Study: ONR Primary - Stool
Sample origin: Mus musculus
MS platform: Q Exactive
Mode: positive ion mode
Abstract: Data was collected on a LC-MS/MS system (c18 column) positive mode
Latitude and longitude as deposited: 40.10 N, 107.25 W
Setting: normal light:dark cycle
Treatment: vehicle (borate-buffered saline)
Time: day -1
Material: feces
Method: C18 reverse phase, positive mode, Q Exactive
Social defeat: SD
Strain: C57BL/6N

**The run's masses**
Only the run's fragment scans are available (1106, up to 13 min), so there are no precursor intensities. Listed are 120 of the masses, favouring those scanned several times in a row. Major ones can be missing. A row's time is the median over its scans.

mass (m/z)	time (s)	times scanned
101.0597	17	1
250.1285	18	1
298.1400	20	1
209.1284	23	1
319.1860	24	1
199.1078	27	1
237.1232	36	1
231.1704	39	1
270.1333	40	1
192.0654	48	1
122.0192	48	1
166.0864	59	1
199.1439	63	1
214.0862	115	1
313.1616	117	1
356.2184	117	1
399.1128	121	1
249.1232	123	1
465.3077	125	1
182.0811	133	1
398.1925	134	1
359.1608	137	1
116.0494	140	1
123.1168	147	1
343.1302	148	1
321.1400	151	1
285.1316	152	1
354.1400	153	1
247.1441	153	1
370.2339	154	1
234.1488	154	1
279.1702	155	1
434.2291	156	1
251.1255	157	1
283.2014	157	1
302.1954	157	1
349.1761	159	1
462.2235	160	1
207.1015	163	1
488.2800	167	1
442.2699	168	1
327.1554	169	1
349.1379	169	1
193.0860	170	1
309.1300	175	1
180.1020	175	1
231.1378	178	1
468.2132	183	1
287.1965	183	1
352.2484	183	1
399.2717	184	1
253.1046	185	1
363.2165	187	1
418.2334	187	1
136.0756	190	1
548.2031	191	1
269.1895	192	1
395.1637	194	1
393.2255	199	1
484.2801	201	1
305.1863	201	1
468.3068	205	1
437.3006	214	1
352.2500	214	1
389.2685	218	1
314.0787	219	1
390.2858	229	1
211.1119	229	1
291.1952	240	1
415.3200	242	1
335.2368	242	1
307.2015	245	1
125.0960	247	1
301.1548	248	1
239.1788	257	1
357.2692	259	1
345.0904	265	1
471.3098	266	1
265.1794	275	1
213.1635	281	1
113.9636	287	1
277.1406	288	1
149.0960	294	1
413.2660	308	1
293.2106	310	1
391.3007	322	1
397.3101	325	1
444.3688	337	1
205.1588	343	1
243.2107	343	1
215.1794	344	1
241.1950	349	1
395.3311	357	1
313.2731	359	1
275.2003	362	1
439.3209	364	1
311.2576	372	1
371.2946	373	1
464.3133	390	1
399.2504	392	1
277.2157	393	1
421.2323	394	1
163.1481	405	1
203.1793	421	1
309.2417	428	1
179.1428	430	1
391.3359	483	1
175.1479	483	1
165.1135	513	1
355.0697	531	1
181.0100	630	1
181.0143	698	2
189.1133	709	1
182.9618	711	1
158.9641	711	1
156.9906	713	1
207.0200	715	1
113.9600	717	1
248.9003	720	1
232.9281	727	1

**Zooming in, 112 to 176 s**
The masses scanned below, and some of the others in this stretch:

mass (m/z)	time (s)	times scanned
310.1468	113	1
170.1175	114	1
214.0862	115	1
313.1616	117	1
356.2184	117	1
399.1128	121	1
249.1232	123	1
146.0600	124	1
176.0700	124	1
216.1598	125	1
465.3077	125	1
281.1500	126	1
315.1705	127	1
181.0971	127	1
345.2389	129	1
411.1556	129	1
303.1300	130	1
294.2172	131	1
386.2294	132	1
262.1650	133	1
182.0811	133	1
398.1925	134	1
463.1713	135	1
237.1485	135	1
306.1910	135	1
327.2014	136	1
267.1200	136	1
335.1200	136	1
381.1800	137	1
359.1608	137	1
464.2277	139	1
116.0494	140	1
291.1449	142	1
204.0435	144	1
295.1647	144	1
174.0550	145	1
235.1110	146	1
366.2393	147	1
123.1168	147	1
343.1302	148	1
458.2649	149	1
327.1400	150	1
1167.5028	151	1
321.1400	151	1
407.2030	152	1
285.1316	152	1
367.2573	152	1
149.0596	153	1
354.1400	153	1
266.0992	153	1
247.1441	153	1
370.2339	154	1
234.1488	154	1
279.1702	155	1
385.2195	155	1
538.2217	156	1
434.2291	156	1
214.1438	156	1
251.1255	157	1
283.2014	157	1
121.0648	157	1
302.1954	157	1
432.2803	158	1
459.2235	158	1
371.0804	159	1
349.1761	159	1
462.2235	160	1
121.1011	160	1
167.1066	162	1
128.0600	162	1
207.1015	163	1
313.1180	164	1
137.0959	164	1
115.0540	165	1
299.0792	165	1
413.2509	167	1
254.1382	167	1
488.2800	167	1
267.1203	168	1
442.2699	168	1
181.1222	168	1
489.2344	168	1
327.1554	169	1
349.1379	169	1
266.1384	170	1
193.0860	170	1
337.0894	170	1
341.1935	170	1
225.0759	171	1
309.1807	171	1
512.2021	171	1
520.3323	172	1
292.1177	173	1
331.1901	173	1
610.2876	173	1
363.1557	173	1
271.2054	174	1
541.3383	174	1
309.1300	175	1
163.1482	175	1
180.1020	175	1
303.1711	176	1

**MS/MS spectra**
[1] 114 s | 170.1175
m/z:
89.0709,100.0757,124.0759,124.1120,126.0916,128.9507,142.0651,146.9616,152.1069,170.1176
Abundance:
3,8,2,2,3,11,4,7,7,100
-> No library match. No confident formula. Losses from the precursor: H2O to 152.1069, CH2O2 to 124.1120, C2H6O to 124.0759. Fragments with one fitting formula: 152.1069 C9H14NO+, 126.0916 C7H12NO+, 124.1120 C8H14N+, 124.0759 C7H10NO+, 100.0757 C5H10NO+.

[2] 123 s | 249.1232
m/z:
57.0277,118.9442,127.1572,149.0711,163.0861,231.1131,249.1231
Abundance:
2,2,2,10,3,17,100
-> Tentative composition C13H17N2O3+.
Fragment ions:
- 249.1231 precursor
- 231.1131 C13H15N2O2+
- 163.0861 C9H11N2O+
- 149.0711 C8H9N2O+

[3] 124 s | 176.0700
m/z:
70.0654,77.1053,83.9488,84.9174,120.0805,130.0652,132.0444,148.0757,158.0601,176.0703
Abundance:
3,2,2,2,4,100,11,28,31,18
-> C10H10NO2+; most likely C10H9NO2 as [M+H]+. No structure assigned.
Fragment ions:
- 176.0703 precursor
- 158.0601 C10H8NO+
- 148.0757 C9H10NO+
- 132.0444 C8H6NO+
- 130.0652 C9H8N+

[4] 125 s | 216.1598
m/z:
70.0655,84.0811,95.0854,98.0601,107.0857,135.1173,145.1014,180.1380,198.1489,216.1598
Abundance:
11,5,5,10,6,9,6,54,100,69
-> C11H22NO3+; most likely C11H21NO3 as [M+H]+. No structure assigned.
Fragment ions:
- 216.1598 precursor
- 198.1489 C11H20NO2+
- 180.1380 C11H18NO+
- 145.1014 C11H13+
- 135.1173 C10H15+
- 107.0857 C8H11+
- 98.0601 C5H8NO+
- 95.0854 C7H11+
- 84.0811 C5H10N+
- 70.0655 C4H8N+

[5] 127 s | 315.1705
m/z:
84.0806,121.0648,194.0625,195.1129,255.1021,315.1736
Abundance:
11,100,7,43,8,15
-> Ion formula C18H23N2O3+; adduct and structure open.
Fragment ions:
- 315.1736 precursor
- 255.1021 C16H15O3+
- 195.1129 C10H15N2O2+
- 121.0648 C8H9O+
- 84.0806 C5H10N+

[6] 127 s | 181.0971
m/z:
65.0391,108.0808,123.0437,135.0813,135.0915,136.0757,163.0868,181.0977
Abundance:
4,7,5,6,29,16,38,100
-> Ion formula C9H13N2O2+; adduct and structure open.
Fragment ions:
- 181.0977 precursor
- 163.0868 C9H11N2O+
- 136.0757 C8H10NO+
- 135.0915 C8H11N2+
- 123.0437 C7H7O2+
- 108.0808 C7H10N+
- 65.0391 C5H5+

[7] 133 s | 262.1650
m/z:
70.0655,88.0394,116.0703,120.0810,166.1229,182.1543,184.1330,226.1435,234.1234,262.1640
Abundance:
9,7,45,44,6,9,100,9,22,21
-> C12H24NO5+; most likely C12H23NO5 as [M+H]+. No structure assigned.
Fragment ions:
- 262.1640 precursor
- 226.1435 C12H20NO3+
- 184.1330 C10H18NO2+
- 182.1543 C11H20NO+
- 166.1229 C10H16NO+
- 120.0810 C8H10N+
- 116.0703 C5H10NO2+
- 88.0394 C3H6NO2+
- 70.0655 C4H8N+

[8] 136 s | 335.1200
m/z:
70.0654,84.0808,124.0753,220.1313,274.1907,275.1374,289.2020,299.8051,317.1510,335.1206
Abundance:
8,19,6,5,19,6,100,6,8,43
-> Tentative composition C14H20N2NaO6+. This ion alone may not settle the call.

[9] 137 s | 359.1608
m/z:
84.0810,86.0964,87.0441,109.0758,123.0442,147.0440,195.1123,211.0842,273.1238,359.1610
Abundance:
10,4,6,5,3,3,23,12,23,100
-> Ion formula C14H28N2NaO5S+; adduct and structure open. This ion alone may not settle the call.
Fragment ions:
- 359.1610 precursor
- 273.1238 C10H22N2NaO3S+
- 195.1123 C10H15N2O2+
- 147.0440 C9H7O2+
- 123.0442 C7H7O2+
- 109.0758 C6H9N2+
- 87.0441 C4H7O2+
- 86.0964 C5H12N+
- 84.0810 C5H10N+

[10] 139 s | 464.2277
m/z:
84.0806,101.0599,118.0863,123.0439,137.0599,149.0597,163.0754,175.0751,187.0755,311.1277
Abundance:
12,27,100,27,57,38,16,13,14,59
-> Tentative composition C24H34NO8+.
Fragment ions:
- 187.0755 C12H11O2+
- 175.0751 C11H11O2+
- 163.0754 C10H11O2+
- 149.0597 C9H9O2+
- 137.0599 C8H9O2+
- 123.0439 C7H7O2+
- 101.0599 C5H9O2+

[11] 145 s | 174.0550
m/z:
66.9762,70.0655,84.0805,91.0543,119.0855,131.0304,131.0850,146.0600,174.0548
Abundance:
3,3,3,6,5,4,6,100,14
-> Ion formula C10H8NO2+; adduct and structure open.
Fragment ions:
- 174.0548 precursor
- 146.0600 C9H8NO+
- 91.0543 C7H7+
Ranked candidates:
- (2-oxo-2,3-dihydro-1H-indol-3-yl)acetic acid, O=C(O)CC1C(O)=Nc2ccccc21 as [M+H-H2O]+ (0.26)
- N-Phenylmaleimide, O=C1C=CC(=O)N1c1ccccc1 as [M+H]+ (0.04)
- not listed (0.70)

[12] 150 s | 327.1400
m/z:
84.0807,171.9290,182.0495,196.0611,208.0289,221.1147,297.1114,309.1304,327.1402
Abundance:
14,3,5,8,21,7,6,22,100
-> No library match. No confident formula. Losses from the precursor: H2O to 309.1304. Fragments with one fitting formula: 84.0807 C5H10N+. Commonly read as 84.0807 (lysine or pipecolate immonium), though other structures fit.

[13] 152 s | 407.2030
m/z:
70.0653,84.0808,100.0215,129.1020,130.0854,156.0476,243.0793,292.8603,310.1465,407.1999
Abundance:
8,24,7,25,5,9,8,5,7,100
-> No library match. Candidate ion formulas, none certain: C18H35N2O4S2+, score 0.12. Fragments with one fitting formula: 129.1020 C6H13N2O+, 84.0808 C5H10N+, 70.0653 C4H8N+. Commonly read as 84.0808 (lysine or pipecolate immonium), 70.0653 (proline immonium), though other structures fit.

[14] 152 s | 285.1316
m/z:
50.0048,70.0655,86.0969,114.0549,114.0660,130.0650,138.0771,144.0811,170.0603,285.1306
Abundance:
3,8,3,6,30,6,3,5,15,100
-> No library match. No confident formula. Fragments with one fitting formula: 144.0811 C10H10N+, 130.0650 C9H8N+, 114.0660 C4H8N3O+, 114.0549 C5H8NO2+, 86.0969 C5H12N+, 70.0655 C4H8N+. Commonly read as 130.0650 (indole methylene), 70.0655 (proline immonium), though other structures fit.

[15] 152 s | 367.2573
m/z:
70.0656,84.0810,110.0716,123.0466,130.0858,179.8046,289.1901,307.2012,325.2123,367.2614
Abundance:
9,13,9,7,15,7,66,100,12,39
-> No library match. Candidate ion formulas, none certain: C20H35N2O4+, score 0.40. Fragments with one fitting formula: 110.0716 C5H8N3+, 84.0810 C5H10N+, 70.0656 C4H8N+.

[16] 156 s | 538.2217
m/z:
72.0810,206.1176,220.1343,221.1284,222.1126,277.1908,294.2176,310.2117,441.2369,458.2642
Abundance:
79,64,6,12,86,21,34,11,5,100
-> C25H36N3O8S+; most likely C25H35N3O8S as [M+H]+. No structure assigned.
Fragment ions:
- 458.2642 C25H36N3O5+
- 441.2369 C25H33N2O5+
- 310.2117 C16H28N3O3+
- 294.2176 C16H28N3O2+
- 277.1908 C16H25N2O2+
- 222.1126 C12H16NO3+
- 221.1284 C12H17N2O2+
- 220.1343 C13H18NO2+
- 206.1176 C12H16NO2+
- 72.0810 C4H10N+

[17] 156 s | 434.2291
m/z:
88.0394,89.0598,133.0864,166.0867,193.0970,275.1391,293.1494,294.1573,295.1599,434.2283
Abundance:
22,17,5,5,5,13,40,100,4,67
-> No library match. Candidate ion formulas, none certain: C22H32N3O6+, score 0.09. Fragments with one fitting formula: 166.0867 C9H12NO2+, 133.0864 C6H13O3+, 89.0598 C4H9O2+, 88.0394 C3H6NO2+. Commonly read as 89.0598 (polyethylene glycol unit), though other structures fit.

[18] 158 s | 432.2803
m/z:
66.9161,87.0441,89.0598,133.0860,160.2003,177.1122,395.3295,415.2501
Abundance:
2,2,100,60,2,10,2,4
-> [M+NH4]+ of C18H38O10, probably Nonaethylene glycol, OCCOCCOCCOCCOCCOCCOCCOCCOCCO. Likely class: Organooxygen compounds.
Fragment ions:
- 177.1122 C8H17O4+
- 133.0860 C6H13O3+
- 89.0598 C4H9O2+
Ranked candidates for C18H38O10 [M+NH4]+:
- Nonaethylene glycol, OCCOCCOCCOCCOCCOCCOCCOCCOCCO (0.87)
- not listed (0.13)

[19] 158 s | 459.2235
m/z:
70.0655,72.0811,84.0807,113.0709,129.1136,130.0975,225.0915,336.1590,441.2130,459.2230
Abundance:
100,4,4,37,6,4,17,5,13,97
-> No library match. Candidate ion formulas, none certain: C23H31N4O6+, score 0.85. If right, neutral C23H30N4O6, [M+H]+. If C23H31N4O6+: assigned product ions: 441.2130 C23H29N4O5+, 336.1590 C21H22NO3+, 225.0915 C15H13O2+, 130.0975 C5H12N3O+, 129.1136 C5H13N4+, 113.0709 C5H9N2O+, 84.0807 C5H10N+, 72.0811 C4H10N+, 70.0655 C4H8N+. Losses from the precursor: H2O to 441.2130.

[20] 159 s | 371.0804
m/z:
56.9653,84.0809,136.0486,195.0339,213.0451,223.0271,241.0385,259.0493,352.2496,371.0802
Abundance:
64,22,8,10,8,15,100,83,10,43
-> Likely metal adduct ion. This scan alone may not settle the call.

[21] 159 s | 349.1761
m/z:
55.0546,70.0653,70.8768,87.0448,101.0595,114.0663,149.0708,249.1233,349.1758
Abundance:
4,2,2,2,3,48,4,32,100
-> Tentative composition C18H25N2O5+. This scan alone may not settle the call.

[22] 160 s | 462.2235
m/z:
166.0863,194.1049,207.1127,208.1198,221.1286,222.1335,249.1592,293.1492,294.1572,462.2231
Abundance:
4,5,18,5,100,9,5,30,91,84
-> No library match. Candidate ion formulas, none certain: C23H32N3O7+, score 0.65. If right, neutral C23H31N3O7, [M+H]+. If C23H32N3O7+: assigned product ions: 293.1492 C15H21N2O4+, 249.1592 C14H21N2O2+, 221.1286 C12H17N2O2+, 207.1127 C11H15N2O2+.

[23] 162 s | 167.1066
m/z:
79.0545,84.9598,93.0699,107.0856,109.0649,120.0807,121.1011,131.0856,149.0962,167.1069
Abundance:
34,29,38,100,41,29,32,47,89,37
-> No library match. Candidate ion formulas, none certain: C10H15O2+, score 0.94. If C10H15O2+: assigned product ions: 149.0962 C10H13O+, 131.0856 C10H11+, 121.1011 C9H13+, 109.0649 C7H9O+, 107.0856 C8H11+, 93.0699 C7H9+, 79.0545 C6H7+. Losses from the precursor: H2O to 149.0962, 2 H2O to 131.0856, CH2O2 to 121.1011, C2H4O2 to 107.0856.

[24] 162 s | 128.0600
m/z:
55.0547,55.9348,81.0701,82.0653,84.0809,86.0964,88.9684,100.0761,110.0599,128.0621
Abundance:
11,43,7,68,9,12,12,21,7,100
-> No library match. No confident formula. Fragments with one fitting formula: 82.0653 C5H8N+, 55.0547 C4H7+.

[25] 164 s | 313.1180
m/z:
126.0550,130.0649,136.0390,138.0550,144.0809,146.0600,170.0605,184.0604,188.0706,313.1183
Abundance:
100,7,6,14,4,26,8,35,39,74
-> Tentatively Calipyridone C, Cc1cc(O)cc(=O)n1C(Cc1c[nH]c2ccccc12)C(=O)O (C17H16N2O4, [M+H]+).
Fragment ions:
- 313.1183 precursor
- 188.0706 C11H10NO2+
- 184.0604 C8H10NO4+
- 170.0605 C11H8NO+
- 146.0600 C9H8NO+
- 144.0809 C10H10N+
- 138.0550 C7H8NO2+
- 136.0390 C7H6NO2+
- 130.0649 C9H8N+
- 126.0550 C6H8NO2+
Ranked candidates for C17H16N2O4 [M+H]+:
- Calipyridone C, Cc1cc(O)cc(=O)n1C(Cc1c[nH]c2ccccc12)C(=O)O (0.52)
- not listed (0.48)

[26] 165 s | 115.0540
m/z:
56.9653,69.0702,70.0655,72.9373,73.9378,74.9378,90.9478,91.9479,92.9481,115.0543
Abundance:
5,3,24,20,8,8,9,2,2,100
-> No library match. No confident formula.

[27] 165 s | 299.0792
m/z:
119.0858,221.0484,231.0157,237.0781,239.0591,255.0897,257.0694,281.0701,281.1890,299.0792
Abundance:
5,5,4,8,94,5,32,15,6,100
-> Likely metal adduct ion.

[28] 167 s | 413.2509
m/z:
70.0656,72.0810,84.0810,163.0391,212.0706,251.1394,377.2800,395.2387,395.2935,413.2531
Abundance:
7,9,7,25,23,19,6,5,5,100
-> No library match. No confident formula. Fragments with one fitting formula: 84.0810 C5H10N+, 72.0810 C4H10N+, 70.0656 C4H8N+. Commonly read as 84.0810 (lysine or pipecolate immonium), 70.0656 (proline immonium), though other structures fit.

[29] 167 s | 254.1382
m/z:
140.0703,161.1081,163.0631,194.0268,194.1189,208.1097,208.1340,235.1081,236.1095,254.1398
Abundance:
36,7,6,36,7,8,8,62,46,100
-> Tentative composition C13H20NO4+. This ion alone may not settle the call.

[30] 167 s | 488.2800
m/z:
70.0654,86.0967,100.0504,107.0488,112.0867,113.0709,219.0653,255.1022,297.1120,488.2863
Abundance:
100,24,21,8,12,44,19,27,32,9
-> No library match. No confident formula. Fragments with one fitting formula: 113.0709 C5H9N2O+, 112.0867 C5H10N3+, 100.0504 C3H6N3O+, 86.0967 C5H12N+, 70.0654 C4H8N+. Commonly read as 86.0967 (leucine or isoleucine immonium), 70.0654 (proline immonium), though other structures fit.

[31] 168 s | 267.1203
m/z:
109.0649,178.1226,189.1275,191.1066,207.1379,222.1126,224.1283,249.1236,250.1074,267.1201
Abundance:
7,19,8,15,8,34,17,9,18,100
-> Tentative composition C12H20NaO5+. The call may need more than this one scan.

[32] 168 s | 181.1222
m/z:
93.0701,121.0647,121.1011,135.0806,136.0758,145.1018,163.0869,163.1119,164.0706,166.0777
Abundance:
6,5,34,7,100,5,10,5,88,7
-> Ion formula C11H17O2+; adduct and structure open. This scan alone may not settle the call. Much of the strong signal is not assigned to this ion.

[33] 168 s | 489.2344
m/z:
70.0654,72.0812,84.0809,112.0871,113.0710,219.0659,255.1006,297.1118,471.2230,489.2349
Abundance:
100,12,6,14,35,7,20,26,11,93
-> Tentative composition C24H33N4O7+. This scan alone may not settle the call.
Fragment ions:
- 489.2349 precursor
- 471.2230 C24H31N4O6+
- 297.1118 C18H17O4+
- 113.0710 C5H9N2O+
- 112.0871 C5H10N3+
- 84.0809 C5H10N+
- 72.0812 C4H10N+
- 70.0654 C4H8N+

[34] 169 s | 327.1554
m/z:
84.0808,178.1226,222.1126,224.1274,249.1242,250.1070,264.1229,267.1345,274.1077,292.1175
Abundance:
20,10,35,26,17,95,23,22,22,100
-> Tentative composition C15H23N2O6+.
Fragment ions:
- 292.1175 C15H18NO5+
- 274.1077 C15H16NO4+
- 267.1345 C13H19N2O4+
- 264.1229 C14H18NO4+
- 250.1070 C13H16NO4+
- 249.1242 C13H17N2O3+
- 224.1274 C12H18NO3+
- 222.1126 C12H16NO3+
- 178.1226 C11H16NO+
- 84.0808 C5H10N+

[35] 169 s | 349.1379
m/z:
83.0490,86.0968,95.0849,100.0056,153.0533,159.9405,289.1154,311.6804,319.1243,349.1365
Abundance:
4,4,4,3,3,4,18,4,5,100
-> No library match. No confident formula. Fragments with one fitting formula: 95.0849 C7H11+, 86.0968 C5H12N+, 83.0490 C5H7O+. Commonly read as 86.0968 (leucine or isoleucine immonium), though other structures fit.

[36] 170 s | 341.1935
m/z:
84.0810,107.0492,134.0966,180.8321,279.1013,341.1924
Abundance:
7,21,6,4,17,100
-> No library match. No confident formula. Fragments with one fitting formula: 134.0966 C9H12N+, 107.0492 C7H7O+, 84.0810 C5H10N+. Commonly read as 84.0810 (lysine or pipecolate immonium), though other structures fit.

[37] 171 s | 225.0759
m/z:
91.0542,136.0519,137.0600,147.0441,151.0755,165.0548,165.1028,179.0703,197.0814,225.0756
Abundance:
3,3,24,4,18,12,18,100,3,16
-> C11H13O5+; most likely C11H12O5 as [M+H]+. No structure assigned.
Fragment ions:
- 225.0756 precursor
- 179.0703 C10H11O3+
- 165.0548 C9H9O3+
- 151.0755 C9H11O2+
- 137.0600 C8H9O2+

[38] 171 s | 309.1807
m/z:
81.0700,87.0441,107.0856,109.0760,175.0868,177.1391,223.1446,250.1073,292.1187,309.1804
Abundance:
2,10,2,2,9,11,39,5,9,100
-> C16H25N2O4+; most likely C16H24N2O4 as [M+H]+. No structure assigned. Likely class: Carboxylic acids and derivatives. This scan alone may not settle the call.
Fragment ions:
- 309.1804 precursor
- 250.1073 C13H16NO4+
- 223.1446 C12H19N2O2+
- 177.1391 C11H17N2+
- 175.0868 C10H11N2O+
- 109.0760 C6H9N2+
- 107.0856 C8H11+
- 87.0441 C4H7O2+
- 81.0700 C6H9+
Ranked candidates for C16H24N2O4 [M+H]+:
- COC(=O)C(CC(C)C)NC(=O)C(N)Cc1ccc(O)cc1 (in silico) (0.19)
- not listed (0.81)

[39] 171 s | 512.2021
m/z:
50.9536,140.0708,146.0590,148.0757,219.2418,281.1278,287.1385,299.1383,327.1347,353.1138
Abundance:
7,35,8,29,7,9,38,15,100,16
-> Tentative composition C26H30N3O8+.
Fragment ions:
- 353.1138 C19H17N2O5+
- 327.1347 C18H19N2O4+
- 299.1383 C17H19N2O3+
- 287.1385 C16H19N2O3+
- 281.1278 C17H17N2O2+
- 148.0757 C9H10NO+
- 140.0708 C7H10NO2+

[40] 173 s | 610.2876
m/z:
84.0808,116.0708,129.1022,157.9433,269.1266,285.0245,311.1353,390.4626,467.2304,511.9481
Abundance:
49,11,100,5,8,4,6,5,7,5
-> C31H40N5O8+; most likely C31H39N5O8 as [M+H]+. No structure assigned. Likely class: Carboxylic acids and derivatives.
Fragment ions:
- 311.1353 C13H19N4O5+
- 129.1022 C6H13N2O+
- 116.0708 C5H10NO2+
- 84.0808 C5H10N+

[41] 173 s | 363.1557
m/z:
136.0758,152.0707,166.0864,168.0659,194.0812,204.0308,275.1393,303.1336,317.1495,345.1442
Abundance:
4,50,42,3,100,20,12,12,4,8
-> Tentative composition C18H23N2O6+.
Fragment ions:
- 345.1442 C18H21N2O5+
- 303.1336 C16H19N2O4+
- 275.1393 C15H19N2O3+
- 194.0812 C10H12NO3+
- 166.0864 C9H12NO2+
- 152.0707 C8H10NO2+

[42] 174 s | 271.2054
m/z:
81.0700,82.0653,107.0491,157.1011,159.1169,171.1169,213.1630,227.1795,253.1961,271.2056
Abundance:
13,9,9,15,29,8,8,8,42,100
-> [M+H-H2O]+ of C19H28O2; a weak lead is Dehydroepiandrosterone, CC12CCC3C(CC=C4CC(O)CCC43C)C1CCC2=O or something close to it. Likely class: Steroids and steroid derivatives.
Fragment ions:
- 271.2056 precursor
- 253.1961 C19H25+
- 227.1795 C17H23+
- 213.1630 C16H21+
- 171.1169 C13H15+
- 159.1169 C12H15+
- 157.1011 C12H13+
- 107.0491 C7H7O+
- 81.0700 C6H9+
Ranked candidates for C19H28O2 [M+H-H2O]+:
- Dehydroepiandrosterone, CC12CCC3C(CC=C4CC(O)CCC43C)C1CCC2=O (0.21)
- CC12CCC3C(CCC4=CCC(O)CC43C)C1CCC2=O (0.10)
- CC12CCC3C(CC=C4CCCC(O)C43C)C1CCC2=O (0.06)
- not listed (0.63)

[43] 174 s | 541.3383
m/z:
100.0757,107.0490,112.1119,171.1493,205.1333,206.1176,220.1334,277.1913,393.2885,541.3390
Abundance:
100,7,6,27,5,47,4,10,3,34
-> C30H45N4O5+; most likely C30H44N4O5 as [M+H]+. No structure assigned. Likely class: Phenols.
Fragment ions:
- 541.3390 precursor
- 277.1913 C16H25N2O2+
- 220.1334 C13H18NO2+
- 206.1176 C12H16NO2+
- 205.1333 C12H17N2O+
- 171.1493 C9H19N2O+
- 112.1119 C7H14N+
- 107.0490 C7H7O+
- 100.0757 C5H10NO+
Ranked candidates for C30H44N4O5 [M+H]+:
- CC(=O)NCCCNCCCCN(CCCNC(=O)CCc1ccc(O)cc1)C(=O)CCc1ccc(O)cc1 (in silico) (0.20)
- not listed (0.80)

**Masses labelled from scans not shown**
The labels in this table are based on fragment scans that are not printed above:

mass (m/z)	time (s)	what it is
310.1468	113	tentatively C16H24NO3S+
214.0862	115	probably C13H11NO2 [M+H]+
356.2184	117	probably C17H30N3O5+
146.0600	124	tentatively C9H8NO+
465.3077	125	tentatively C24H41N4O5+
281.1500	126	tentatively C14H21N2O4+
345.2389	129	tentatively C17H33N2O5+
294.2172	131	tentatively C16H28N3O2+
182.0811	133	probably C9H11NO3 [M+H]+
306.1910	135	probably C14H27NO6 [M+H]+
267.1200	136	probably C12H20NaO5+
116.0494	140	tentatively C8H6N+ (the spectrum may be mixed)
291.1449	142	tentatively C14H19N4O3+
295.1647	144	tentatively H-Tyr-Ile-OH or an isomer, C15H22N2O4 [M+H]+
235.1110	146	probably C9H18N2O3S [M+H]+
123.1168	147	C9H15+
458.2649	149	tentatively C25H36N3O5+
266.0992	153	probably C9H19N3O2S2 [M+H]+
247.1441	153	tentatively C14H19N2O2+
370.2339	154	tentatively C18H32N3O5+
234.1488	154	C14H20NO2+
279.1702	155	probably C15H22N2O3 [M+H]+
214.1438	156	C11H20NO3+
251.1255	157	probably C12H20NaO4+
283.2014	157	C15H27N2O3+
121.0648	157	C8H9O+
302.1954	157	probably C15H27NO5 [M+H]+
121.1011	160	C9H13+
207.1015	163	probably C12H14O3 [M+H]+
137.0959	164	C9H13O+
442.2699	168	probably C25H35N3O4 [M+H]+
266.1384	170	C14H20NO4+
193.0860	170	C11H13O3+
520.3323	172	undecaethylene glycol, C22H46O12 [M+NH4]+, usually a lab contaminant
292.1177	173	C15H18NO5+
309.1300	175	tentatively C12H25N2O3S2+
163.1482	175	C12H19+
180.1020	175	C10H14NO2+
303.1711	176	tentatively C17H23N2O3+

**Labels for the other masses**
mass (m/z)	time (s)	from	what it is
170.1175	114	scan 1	no label
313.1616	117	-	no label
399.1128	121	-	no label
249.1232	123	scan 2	tentatively C13H17N2O3+
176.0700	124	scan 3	probably C10H9NO2 [M+H]+
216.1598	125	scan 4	probably C11H21NO3 [M+H]+
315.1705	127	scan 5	C18H23N2O3+
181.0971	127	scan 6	C9H13N2O2+
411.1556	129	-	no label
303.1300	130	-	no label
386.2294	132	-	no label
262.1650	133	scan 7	probably C12H23NO5 [M+H]+
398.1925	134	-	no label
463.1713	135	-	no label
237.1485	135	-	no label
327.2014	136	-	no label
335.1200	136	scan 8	tentatively C14H20N2NaO6+
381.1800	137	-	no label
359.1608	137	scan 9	probably C14H28N2NaO5S+
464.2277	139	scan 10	tentatively C24H34NO8+
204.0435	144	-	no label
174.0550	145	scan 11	C10H8NO2+
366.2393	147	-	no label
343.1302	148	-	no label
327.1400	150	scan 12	no label
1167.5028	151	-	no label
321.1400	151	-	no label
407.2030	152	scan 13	no label
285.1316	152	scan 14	no label
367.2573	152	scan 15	no label
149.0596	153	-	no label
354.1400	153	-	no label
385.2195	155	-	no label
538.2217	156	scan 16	probably C25H35N3O8S [M+H]+
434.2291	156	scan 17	no label
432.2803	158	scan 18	likely Nonaethylene glycol, C18H38O10 [M+NH4]+, usually a lab contaminant
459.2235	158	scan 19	no label
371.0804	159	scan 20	probably a metal adduct ion
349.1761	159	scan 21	tentatively C18H25N2O5+
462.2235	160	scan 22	no label
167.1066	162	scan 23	no label
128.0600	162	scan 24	no label
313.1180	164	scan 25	tentatively Calipyridone C, C17H16N2O4 [M+H]+
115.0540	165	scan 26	no label
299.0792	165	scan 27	probably a metal adduct ion
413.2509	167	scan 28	no label
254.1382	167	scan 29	tentatively C13H20NO4+
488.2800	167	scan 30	no label
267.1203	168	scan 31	tentatively C12H20NaO5+
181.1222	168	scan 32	probably C11H17O2+ (the spectrum may be mixed)
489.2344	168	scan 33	tentatively C24H33N4O7+
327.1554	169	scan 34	tentatively C15H23N2O6+
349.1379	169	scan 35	no label
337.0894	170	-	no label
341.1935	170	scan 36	no label
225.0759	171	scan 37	probably C11H12O5 [M+H]+
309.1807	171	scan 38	probably C16H24N2O4 [M+H]+
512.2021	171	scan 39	tentatively C26H30N3O8+
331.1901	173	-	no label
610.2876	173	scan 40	probably C31H39N5O8 [M+H]+
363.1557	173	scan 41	tentatively C18H23N2O6+
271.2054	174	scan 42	tentatively Dehydroepiandrosterone or an isomer, C19H28O2 [M+H-H2O]+
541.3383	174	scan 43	probably C30H44N4O5 [M+H]+